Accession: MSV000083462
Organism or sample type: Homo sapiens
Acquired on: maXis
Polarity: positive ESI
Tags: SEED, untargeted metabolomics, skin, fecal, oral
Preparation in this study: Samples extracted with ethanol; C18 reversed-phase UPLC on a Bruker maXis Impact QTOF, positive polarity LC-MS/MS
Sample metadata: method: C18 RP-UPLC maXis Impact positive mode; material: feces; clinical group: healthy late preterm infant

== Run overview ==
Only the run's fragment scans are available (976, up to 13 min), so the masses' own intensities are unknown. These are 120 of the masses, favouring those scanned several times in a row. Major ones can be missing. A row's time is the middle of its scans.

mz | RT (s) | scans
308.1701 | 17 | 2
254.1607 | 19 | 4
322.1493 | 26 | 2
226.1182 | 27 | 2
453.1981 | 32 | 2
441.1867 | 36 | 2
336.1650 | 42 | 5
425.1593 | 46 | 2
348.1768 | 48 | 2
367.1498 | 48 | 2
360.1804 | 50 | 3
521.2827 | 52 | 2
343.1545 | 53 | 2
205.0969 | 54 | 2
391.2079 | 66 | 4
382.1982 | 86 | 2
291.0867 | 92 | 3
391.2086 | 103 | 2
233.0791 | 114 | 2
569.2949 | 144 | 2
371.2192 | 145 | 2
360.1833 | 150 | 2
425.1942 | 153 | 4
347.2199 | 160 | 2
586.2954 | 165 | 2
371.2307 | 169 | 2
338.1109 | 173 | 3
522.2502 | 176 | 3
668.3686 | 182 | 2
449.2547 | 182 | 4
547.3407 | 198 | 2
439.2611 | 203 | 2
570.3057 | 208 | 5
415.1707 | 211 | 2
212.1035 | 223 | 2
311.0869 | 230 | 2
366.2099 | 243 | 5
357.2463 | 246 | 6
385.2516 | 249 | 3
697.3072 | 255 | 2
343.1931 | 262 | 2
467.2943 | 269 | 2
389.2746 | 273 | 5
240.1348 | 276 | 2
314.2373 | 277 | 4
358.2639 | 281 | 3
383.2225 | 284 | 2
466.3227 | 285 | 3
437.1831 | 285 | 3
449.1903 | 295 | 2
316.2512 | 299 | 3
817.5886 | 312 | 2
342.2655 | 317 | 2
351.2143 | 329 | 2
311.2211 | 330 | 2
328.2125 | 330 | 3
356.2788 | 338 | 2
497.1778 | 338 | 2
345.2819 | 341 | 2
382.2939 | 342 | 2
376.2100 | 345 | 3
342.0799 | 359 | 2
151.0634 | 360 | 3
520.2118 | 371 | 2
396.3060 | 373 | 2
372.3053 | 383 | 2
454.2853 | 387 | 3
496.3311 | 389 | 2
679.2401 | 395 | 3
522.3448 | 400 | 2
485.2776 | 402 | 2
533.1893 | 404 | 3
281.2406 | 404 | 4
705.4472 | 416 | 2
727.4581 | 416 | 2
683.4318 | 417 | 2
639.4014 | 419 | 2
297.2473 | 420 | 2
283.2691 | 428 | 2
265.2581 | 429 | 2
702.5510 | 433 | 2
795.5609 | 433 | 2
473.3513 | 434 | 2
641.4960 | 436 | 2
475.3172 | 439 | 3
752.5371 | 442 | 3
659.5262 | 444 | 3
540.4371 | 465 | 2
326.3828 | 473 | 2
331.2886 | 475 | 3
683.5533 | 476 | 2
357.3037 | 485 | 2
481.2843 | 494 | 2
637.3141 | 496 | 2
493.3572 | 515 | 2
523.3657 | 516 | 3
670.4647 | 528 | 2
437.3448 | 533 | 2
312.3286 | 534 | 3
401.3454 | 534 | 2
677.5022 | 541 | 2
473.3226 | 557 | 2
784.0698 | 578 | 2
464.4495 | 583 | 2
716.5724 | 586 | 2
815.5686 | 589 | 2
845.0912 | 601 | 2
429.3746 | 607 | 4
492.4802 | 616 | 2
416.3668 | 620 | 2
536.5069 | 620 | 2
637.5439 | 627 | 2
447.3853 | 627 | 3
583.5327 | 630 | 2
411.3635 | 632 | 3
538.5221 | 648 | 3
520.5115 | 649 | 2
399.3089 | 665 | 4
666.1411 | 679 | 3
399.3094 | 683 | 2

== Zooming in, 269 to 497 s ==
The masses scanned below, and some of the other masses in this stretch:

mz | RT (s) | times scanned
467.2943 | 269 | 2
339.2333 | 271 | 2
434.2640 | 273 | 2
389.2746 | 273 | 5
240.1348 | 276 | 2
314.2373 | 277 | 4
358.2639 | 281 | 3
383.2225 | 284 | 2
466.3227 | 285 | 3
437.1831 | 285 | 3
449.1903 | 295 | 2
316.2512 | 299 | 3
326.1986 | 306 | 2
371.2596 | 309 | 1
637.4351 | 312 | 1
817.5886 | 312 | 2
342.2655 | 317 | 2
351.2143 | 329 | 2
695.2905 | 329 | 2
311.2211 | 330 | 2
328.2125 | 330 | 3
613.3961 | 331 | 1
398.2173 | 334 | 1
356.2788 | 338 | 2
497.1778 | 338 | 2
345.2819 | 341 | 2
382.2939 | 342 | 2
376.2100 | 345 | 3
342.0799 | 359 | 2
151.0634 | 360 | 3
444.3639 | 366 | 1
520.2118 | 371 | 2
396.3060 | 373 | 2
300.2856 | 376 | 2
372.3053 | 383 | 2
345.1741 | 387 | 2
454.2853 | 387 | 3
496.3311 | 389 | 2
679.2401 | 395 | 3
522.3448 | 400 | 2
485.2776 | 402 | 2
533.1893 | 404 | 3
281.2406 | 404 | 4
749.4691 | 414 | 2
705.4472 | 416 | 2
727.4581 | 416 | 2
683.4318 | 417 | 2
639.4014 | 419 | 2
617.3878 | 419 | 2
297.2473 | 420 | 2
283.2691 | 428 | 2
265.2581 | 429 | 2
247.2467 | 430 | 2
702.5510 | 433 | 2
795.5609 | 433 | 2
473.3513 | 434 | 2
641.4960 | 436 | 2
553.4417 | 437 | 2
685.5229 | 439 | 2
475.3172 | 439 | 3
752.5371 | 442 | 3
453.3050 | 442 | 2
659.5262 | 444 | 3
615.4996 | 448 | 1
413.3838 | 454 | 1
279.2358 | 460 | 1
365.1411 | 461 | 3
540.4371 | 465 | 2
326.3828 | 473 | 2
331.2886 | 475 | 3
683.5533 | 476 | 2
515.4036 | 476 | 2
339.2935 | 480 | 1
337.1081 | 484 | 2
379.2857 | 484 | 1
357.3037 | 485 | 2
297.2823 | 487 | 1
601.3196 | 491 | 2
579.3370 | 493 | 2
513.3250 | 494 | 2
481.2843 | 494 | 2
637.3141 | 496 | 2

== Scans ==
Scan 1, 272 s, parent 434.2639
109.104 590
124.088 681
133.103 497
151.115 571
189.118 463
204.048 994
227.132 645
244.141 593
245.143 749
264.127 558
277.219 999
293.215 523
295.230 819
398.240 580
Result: Tentative composition C23H36N3O5+. This scan alone may not settle the call.
Peak assignments:
- 295.230 = C18H31O3+
- 277.219 = C18H29O2+
- 264.127 = C14H18NO4+
- 133.103 = C10H13+
- 124.088 = C6H10N3+

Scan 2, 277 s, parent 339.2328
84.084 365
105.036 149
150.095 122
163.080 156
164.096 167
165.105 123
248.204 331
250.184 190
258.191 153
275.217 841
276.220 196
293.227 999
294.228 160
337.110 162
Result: Tentative composition C21H32NaO2+. This ion alone may not settle the call. Some main peaks are unassigned, so the spectrum may be mixed.

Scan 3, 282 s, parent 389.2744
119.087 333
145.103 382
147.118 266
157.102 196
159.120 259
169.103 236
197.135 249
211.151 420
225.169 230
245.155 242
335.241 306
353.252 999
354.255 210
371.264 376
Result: Likely formula C24H40O6 ([M+H-2H2O]+, ion C24H37O4+). Likely class: Steroids and steroid derivatives.
Possible structures (probability):
- 3beta,7alpha,12alpha-Trihydroxychol-5-en-24-oic Acid, CC(CCC(=O)O)C1CCC2C3C(O)C=C4CC(O)CCC4(C)C3CC(O)C12C as [M+H-H2O]+: 0.11
- CC(CCC(=O)O)C1CCC2C3C(O)C(O)C4CC(O)CCC4(C)C3CC(O)C12C as [M+H-2H2O]+: 0.05
- CC(CCC(=O)O)C1CCC2C3C(=O)C(O)C4CC(O)CCC4(C)C3CCC12C as [M+H-H2O]+: 0.04
- not listed: 0.80
Peak assignments:
- 353.252 = C24H33O2+ (loss of 2 H2O)
- 335.241 = C24H31O+ (loss of 3 H2O)
- 245.155 = C16H21O2+
- 197.135 = C15H17+
- 169.103 = C13H13+
- 157.102 = C12H13+
- 147.118 = C11H15+
- 145.103 = C11H13+
- 119.087 = C9H11+

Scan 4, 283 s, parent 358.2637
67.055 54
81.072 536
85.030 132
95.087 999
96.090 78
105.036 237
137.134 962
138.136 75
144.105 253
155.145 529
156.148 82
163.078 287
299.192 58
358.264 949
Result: Tentative composition C19H36NO5+. This scan alone may not settle the call.
Peak assignments:
- 358.264 = C19H36NO5+ (precursor)
- 163.078 = C10H11O2+
- 155.145 = C10H19O+
- 137.134 = C10H17+
- 95.087 = C7H11+
- 85.030 = C4H5O2+
- 81.072 = C6H9+
- 67.055 = C5H7+

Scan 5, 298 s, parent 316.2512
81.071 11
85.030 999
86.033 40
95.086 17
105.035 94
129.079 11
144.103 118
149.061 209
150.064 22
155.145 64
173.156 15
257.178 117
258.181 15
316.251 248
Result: Composition C17H34NO4+; not identified further. Likely class: Fatty Acyls.
Peak assignments:
- 316.251 = C17H34NO4+ (precursor)
- 257.178 = C14H25O4+ (loss of C3H9N)
- 155.145 = C10H19O+
- 149.061 = C9H9O2+
- 144.103 = C7H14NO2+
- 105.035 = C7H5O+
- 85.030 = C4H5O2+

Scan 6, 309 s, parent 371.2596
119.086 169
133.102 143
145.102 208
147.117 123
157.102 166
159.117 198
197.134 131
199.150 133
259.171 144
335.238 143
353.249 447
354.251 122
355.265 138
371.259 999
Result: Composition C24H35O3+; not identified further. Likely class: Steroids and steroid derivatives.
Possible structures for C24H38O5 [M+H-2H2O]+ (probability):
- CC(CCC(=O)O)C1CCC2C3C(O)CC4CC(O)CCC4(C)C3C=C(O)C12C: 0.18
- not listed: 0.82
Peak assignments:
- 371.259 = C24H35O3+ (precursor)
- 353.249 = C24H33O2+ (loss of H2O)
- 335.238 = C24H31O+ (loss of 2 H2O)
- 259.171 = C17H23O2+
- 199.150 = C15H19+
- 197.134 = C15H17+
- 159.117 = C12H15+
- 157.102 = C12H13+
- 147.117 = C11H15+
- 145.102 = C11H13+
- 133.102 = C10H13+
- 119.086 = C9H11+

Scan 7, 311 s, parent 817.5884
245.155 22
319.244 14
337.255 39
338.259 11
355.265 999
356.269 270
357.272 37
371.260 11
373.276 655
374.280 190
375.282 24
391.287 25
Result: Composition C48H81O10+; not identified further. Likely class: Steroids and steroid derivatives.
Peak assignments:
- 373.276 = C24H37O3+
- 355.265 = C24H35O2+

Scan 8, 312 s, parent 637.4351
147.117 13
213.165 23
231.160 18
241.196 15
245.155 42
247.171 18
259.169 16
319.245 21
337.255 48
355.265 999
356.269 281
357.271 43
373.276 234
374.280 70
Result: Tentative composition C36H61O9+.
Peak assignments:
- 373.276 = C24H37O3+
- 355.265 = C24H35O2+
- 337.255 = C24H33O+
- 245.155 = C16H21O2+

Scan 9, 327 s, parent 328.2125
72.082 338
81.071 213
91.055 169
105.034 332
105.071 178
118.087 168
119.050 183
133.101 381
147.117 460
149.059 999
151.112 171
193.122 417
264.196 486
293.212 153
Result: Composition C17H30NO5+; not identified further.
Peak assignments:
- 264.196 = C16H26NO2+ (loss of CH2O2 + H2O)
- 193.122 = C12H17O2+
- 151.112 = C10H15O+
- 149.059 = C9H9O2+
- 147.117 = C11H15+
- 133.101 = C10H13+
- 119.050 = C8H7O+
- 118.087 = C5H12NO2+
- 105.071 = C8H9+
- 105.034 = C7H5O+
- 91.055 = C7H7+
- 81.071 = C6H9+
- 72.082 = C4H10N+

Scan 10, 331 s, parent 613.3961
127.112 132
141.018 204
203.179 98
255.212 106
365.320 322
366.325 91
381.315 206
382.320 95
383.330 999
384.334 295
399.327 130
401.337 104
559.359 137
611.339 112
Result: Likely formula C33H56O10 ([M+H]+, ion C33H57O10+). Likely class: Steroids and steroid derivatives.
Peak assignments:
- 559.359 = C33H51O7+ (loss of 3 H2O)
- 399.327 = C27H43O2+
- 383.330 = C27H43O+
- 255.212 = C19H27+
- 203.179 = C15H23+
- 141.018 = C6H5O4+
- 127.112 = C8H15O+

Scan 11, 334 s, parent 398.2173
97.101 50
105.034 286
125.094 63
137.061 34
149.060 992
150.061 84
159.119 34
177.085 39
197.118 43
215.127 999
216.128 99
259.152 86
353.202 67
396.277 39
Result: Likely formula C20H28O7 ([M+NH4]+, ion C20H32NO7+). Likely class: Benzene and substituted derivatives.
Possible structures for C20H28O7 [M+NH4]+ (probability):
- O=C(O)CCCCCCCC(=O)OCCOCCOC(=O)c1ccccc1 (in silico): 0.14
- not listed: 0.86
Peak assignments:
- 259.152 = C13H23O5+
- 215.127 = C11H19O4+
- 197.118 = C11H17O3+
- 149.060 = C9H9O2+
- 105.034 = C7H5O+
- 97.101 = C7H13+

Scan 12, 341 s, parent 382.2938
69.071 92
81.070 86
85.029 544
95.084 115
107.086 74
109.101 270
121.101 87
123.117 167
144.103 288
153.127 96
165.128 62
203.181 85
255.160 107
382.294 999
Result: Composition C22H40NO4+; not identified further.
Peak assignments:
- 382.294 = C22H40NO4+ (precursor)
- 255.160 = C14H23O4+
- 203.181 = C15H23+
- 165.128 = C11H17O+
- 153.127 = C10H17O+
- 144.103 = C7H14NO2+
- 123.117 = C9H15+
- 121.101 = C9H13+
- 109.101 = C8H13+
- 107.086 = C8H11+
- 95.084 = C7H11+
- 85.029 = C4H5O2+
- 81.070 = C6H9+
- 69.071 = C5H9+

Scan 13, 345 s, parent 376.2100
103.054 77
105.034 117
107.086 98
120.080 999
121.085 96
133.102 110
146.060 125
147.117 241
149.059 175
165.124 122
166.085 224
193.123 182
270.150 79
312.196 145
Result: Likely formula C21H29NO5 ([M+H]+, ion C21H30NO5+). Likely class: Carboxylic acids and derivatives.
Peak assignments:
- 312.196 = C20H26NO2+ (loss of CH2O2 + H2O)
- 270.150 = C17H20NO2+
- 193.123 = C12H17O2+
- 166.085 = C9H12NO2+
- 149.059 = C9H9O2+
- 147.117 = C11H15+
- 146.060 = C9H8NO+
- 133.102 = C10H13+
- 120.080 = C8H10N+
- 107.086 = C8H11+
- 105.034 = C7H5O+
- 103.054 = C8H7+

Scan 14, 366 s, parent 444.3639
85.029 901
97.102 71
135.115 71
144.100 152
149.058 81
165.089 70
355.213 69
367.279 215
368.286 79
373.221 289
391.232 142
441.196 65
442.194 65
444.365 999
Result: Composition C25H50NO5+; not identified further. Likely class: Fatty Acyls.
Peak assignments:
- 444.365 = C25H50NO5+ (precursor)
- 97.102 = C7H13+
- 85.029 = C4H5O2+

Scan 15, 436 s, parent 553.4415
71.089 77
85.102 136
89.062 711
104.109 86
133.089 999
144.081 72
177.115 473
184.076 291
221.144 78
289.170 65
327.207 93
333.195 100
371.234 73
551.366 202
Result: Tentative composition C28H61N2O8+. This ion alone may not settle the call.
Peak assignments:
- 184.076 = C12H10NO+
- 144.081 = C10H10N+
- 85.102 = C6H13+

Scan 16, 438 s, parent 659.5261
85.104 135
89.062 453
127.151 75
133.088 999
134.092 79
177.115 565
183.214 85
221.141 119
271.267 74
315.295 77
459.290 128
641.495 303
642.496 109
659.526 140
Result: Tentative composition C39H72NaO6+. This spectrum alone may not be enough to confirm it. Some main peaks are unassigned, so the spectrum may be mixed.

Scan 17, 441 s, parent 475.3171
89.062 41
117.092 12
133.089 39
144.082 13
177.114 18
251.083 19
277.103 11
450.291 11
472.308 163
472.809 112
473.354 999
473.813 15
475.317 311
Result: Tentative composition C27H43N2O5+. This spectrum alone may not be enough to confirm it. Some main peaks are unassigned, so the spectrum may be mixed.

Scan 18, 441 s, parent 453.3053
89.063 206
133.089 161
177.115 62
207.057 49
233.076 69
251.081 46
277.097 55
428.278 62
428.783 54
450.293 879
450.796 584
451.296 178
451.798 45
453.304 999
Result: Tentative composition C22H45O9+. This spectrum alone may not be enough to confirm it. Some main peaks are unassigned, so the spectrum may be mixed.

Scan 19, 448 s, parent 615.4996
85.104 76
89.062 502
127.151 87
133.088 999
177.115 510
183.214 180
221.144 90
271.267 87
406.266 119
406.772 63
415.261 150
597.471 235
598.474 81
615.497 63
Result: Tentative composition C37H68NaO5+. This spectrum alone may not be enough to confirm it. Some main peaks are unassigned, so the spectrum may be mixed.

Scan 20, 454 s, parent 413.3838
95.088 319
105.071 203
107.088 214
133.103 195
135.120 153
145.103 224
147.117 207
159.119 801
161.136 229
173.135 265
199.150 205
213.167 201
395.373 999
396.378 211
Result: Composition C29H49O+; not identified further. Likely class: Steroids and steroid derivatives.
Peak assignments:
- 395.373 = C29H47+ (loss of H2O)
- 199.150 = C15H19+
- 173.135 = C13H17+
- 159.119 = C12H15+
- 147.117 = C11H15+
- 145.103 = C11H13+
- 133.103 = C10H13+
- 105.071 = C8H9+

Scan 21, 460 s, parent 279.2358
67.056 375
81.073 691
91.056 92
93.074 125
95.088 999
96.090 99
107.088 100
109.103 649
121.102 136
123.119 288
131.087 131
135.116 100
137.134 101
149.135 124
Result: Likely the lipid FA 18:3 (C18H30O2, [M+H]+).
Peak assignments:
- 137.134 = C10H17+
- 135.116 = C10H15+
- 131.087 = C10H11+
- 121.102 = C9H13+
- 109.103 = C8H13+
- 95.088 = C7H11+
- 91.056 = C7H7+
- 67.056 = C5H7+

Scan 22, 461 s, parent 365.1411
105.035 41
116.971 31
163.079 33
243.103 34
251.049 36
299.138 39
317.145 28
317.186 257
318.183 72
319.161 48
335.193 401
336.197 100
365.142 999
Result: Tentative composition C20H22NaO5+. This scan alone may not settle the call.

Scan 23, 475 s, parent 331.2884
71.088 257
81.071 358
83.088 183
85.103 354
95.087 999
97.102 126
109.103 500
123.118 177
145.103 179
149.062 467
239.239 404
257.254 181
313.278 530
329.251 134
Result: Tentatively the lipid MG 16:0 (C19H38O4, [M+H]+).
Peak assignments:
- 313.278 = C19H37O3+ (loss of H2O)
- 239.239 = C16H31O+ (loss of C3H8O3)
- 145.103 = C11H13+
- 123.118 = C9H15+
- 109.103 = C8H13+
- 97.102 = C7H13+
- 95.087 = C7H11+
- 85.103 = C6H13+
- 81.071 = C6H9+

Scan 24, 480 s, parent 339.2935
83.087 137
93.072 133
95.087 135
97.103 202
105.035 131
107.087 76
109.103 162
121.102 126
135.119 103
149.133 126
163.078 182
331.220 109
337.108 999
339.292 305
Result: Tentative composition C21H39O3+. This scan alone may not settle the call.

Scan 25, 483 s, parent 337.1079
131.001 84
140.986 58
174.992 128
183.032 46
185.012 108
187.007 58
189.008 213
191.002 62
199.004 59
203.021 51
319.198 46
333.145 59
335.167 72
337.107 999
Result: Tentative composition C18H18NaO5+. This scan alone may not settle the call.

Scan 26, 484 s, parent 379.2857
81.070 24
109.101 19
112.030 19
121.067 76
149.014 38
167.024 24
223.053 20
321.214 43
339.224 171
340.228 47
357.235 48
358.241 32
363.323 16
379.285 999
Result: Tentative composition C23H39O4+. This scan alone may not settle the call.

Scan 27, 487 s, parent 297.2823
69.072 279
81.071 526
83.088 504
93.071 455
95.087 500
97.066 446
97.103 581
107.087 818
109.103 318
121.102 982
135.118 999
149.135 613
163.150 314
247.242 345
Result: Likely the lipid FA 18:1 methyl ester (C19H36O2, [M+H]+).
Peak assignments:
- 247.242 = C18H31+
- 163.150 = C12H19+
- 149.135 = C11H17+
- 135.118 = C10H15+
- 121.102 = C9H13+
- 109.103 = C8H13+
- 107.087 = C8H11+
- 97.066 = C6H9O+
- 95.087 = C7H11+
- 93.071 = C7H9+
- 81.071 = C6H9+
- 69.072 = C5H9+

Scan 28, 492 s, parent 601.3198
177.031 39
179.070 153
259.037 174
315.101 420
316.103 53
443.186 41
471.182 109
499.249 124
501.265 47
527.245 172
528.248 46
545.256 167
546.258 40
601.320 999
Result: Tentative composition C28H51NaO10P+. This scan alone may not settle the call.
Peak assignments:
- 601.320 = C28H51NaO10P+ (precursor)
- 545.256 = C24H43NaO10P+ (loss of C4H8)
- 527.245 = C24H41NaO9P+ (loss of C4H10O)
- 471.182 = C20H33NaO9P+

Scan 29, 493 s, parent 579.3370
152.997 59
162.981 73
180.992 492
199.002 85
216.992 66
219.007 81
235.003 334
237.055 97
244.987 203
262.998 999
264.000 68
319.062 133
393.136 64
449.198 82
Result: Tentative composition C28H52O10P+. This scan alone may not settle the call.

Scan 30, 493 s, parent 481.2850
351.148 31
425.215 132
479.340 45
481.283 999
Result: Tentative composition C32H37N2O2+. This scan alone may not settle the call.

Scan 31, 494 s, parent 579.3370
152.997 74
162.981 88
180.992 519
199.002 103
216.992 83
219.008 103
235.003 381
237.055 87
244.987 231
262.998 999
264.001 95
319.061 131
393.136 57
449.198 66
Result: Tentative composition C28H52O10P+. This scan alone may not settle the call.

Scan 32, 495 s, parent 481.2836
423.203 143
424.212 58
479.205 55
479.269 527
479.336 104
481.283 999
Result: Tentative composition C32H37N2O2+. This scan alone may not settle the call.

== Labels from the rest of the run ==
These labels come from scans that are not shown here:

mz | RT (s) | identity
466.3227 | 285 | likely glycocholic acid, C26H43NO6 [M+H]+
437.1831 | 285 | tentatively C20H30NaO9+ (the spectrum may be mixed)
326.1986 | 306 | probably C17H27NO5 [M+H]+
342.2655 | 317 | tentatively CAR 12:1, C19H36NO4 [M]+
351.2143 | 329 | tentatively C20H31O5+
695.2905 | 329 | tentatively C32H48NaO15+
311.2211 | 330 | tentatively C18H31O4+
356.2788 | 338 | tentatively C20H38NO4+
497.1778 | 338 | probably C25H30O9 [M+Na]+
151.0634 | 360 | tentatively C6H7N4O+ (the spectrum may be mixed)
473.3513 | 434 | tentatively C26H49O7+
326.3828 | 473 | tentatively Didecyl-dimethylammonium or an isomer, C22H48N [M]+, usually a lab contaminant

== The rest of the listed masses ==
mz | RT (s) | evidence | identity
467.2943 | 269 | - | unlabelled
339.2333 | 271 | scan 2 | tentatively C21H32NaO2+ (the spectrum may be mixed)
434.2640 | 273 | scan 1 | tentatively C23H36N3O5+
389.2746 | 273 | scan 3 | probably C24H40O6 [M+H-2H2O]+
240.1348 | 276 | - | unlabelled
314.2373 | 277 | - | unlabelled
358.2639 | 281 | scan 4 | tentatively C19H36NO5+
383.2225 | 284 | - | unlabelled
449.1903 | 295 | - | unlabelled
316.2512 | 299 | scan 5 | C17H34NO4+
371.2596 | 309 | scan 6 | C24H35O3+
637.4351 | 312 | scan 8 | tentatively C36H61O9+
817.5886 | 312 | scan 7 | C48H81O10+
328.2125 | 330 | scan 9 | C17H30NO5+
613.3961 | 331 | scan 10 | probably C33H56O10 [M+H]+
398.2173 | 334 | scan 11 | probably C20H28O7 [M+NH4]+
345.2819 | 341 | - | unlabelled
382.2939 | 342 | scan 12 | C22H40NO4+
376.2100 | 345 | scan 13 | probably C21H29NO5 [M+H]+
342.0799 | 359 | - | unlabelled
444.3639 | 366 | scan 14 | C25H50NO5+
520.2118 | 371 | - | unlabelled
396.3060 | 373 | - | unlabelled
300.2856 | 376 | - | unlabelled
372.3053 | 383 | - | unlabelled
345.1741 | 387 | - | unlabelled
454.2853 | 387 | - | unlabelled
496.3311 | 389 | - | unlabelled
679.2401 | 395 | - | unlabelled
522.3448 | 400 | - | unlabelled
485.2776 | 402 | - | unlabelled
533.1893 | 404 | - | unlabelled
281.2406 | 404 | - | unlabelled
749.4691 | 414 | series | probably a PEG-type polymer or detergent, one of a series 44.026 Da apart in neutral mass
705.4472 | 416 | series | probably a PEG-type polymer or detergent, one of a series 44.026 Da apart in neutral mass
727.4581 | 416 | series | probably a PEG-type polymer or detergent, one of a series 44.026 Da apart in neutral mass
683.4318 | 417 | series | probably a PEG-type polymer or detergent, one of a series 44.026 Da apart in neutral mass
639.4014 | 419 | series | probably a PEG-type polymer or detergent, one of a series 44.026 Da apart in neutral mass
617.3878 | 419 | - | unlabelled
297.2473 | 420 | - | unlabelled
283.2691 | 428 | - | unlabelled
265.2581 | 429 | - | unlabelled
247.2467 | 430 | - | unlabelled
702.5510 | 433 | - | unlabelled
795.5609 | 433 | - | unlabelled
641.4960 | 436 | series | probably a PEG-type polymer or detergent, one of a series 44.026 Da apart in neutral mass
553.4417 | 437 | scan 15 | tentatively C28H61N2O8+
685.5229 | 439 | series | probably a PEG-type polymer or detergent, one of a series 44.026 Da apart in neutral mass
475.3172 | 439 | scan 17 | tentatively C27H43N2O5+ (the spectrum may be mixed)
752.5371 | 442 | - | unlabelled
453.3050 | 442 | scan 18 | tentatively C22H45O9+ (the spectrum may be mixed)
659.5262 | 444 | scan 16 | tentatively C39H72NaO6+ (the spectrum may be mixed)
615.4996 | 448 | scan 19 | tentatively C37H68NaO5+ (the spectrum may be mixed)
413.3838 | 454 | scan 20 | C29H49O+
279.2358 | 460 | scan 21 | likely FA 18:3, C18H30O2 [M+H]+
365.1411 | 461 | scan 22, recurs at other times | tentatively C20H22NaO5+ (perhaps background, or a peak's tail)
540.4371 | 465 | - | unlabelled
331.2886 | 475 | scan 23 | tentatively MG 16:0, C19H38O4 [M+H]+
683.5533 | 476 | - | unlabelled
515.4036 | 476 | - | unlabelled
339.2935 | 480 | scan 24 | tentatively C21H39O3+
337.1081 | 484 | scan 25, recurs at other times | tentatively C18H18NaO5+ (perhaps background, or a peak's tail)
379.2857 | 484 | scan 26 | tentatively C23H39O4+
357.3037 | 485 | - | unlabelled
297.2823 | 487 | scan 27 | likely FA 18:1 methyl ester, C19H36O2 [M+H]+
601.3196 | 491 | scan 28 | tentatively C28H51NaO10P+
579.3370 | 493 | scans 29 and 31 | tentatively C28H52O10P+
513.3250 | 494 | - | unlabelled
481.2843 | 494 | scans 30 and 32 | tentatively C32H37N2O2+
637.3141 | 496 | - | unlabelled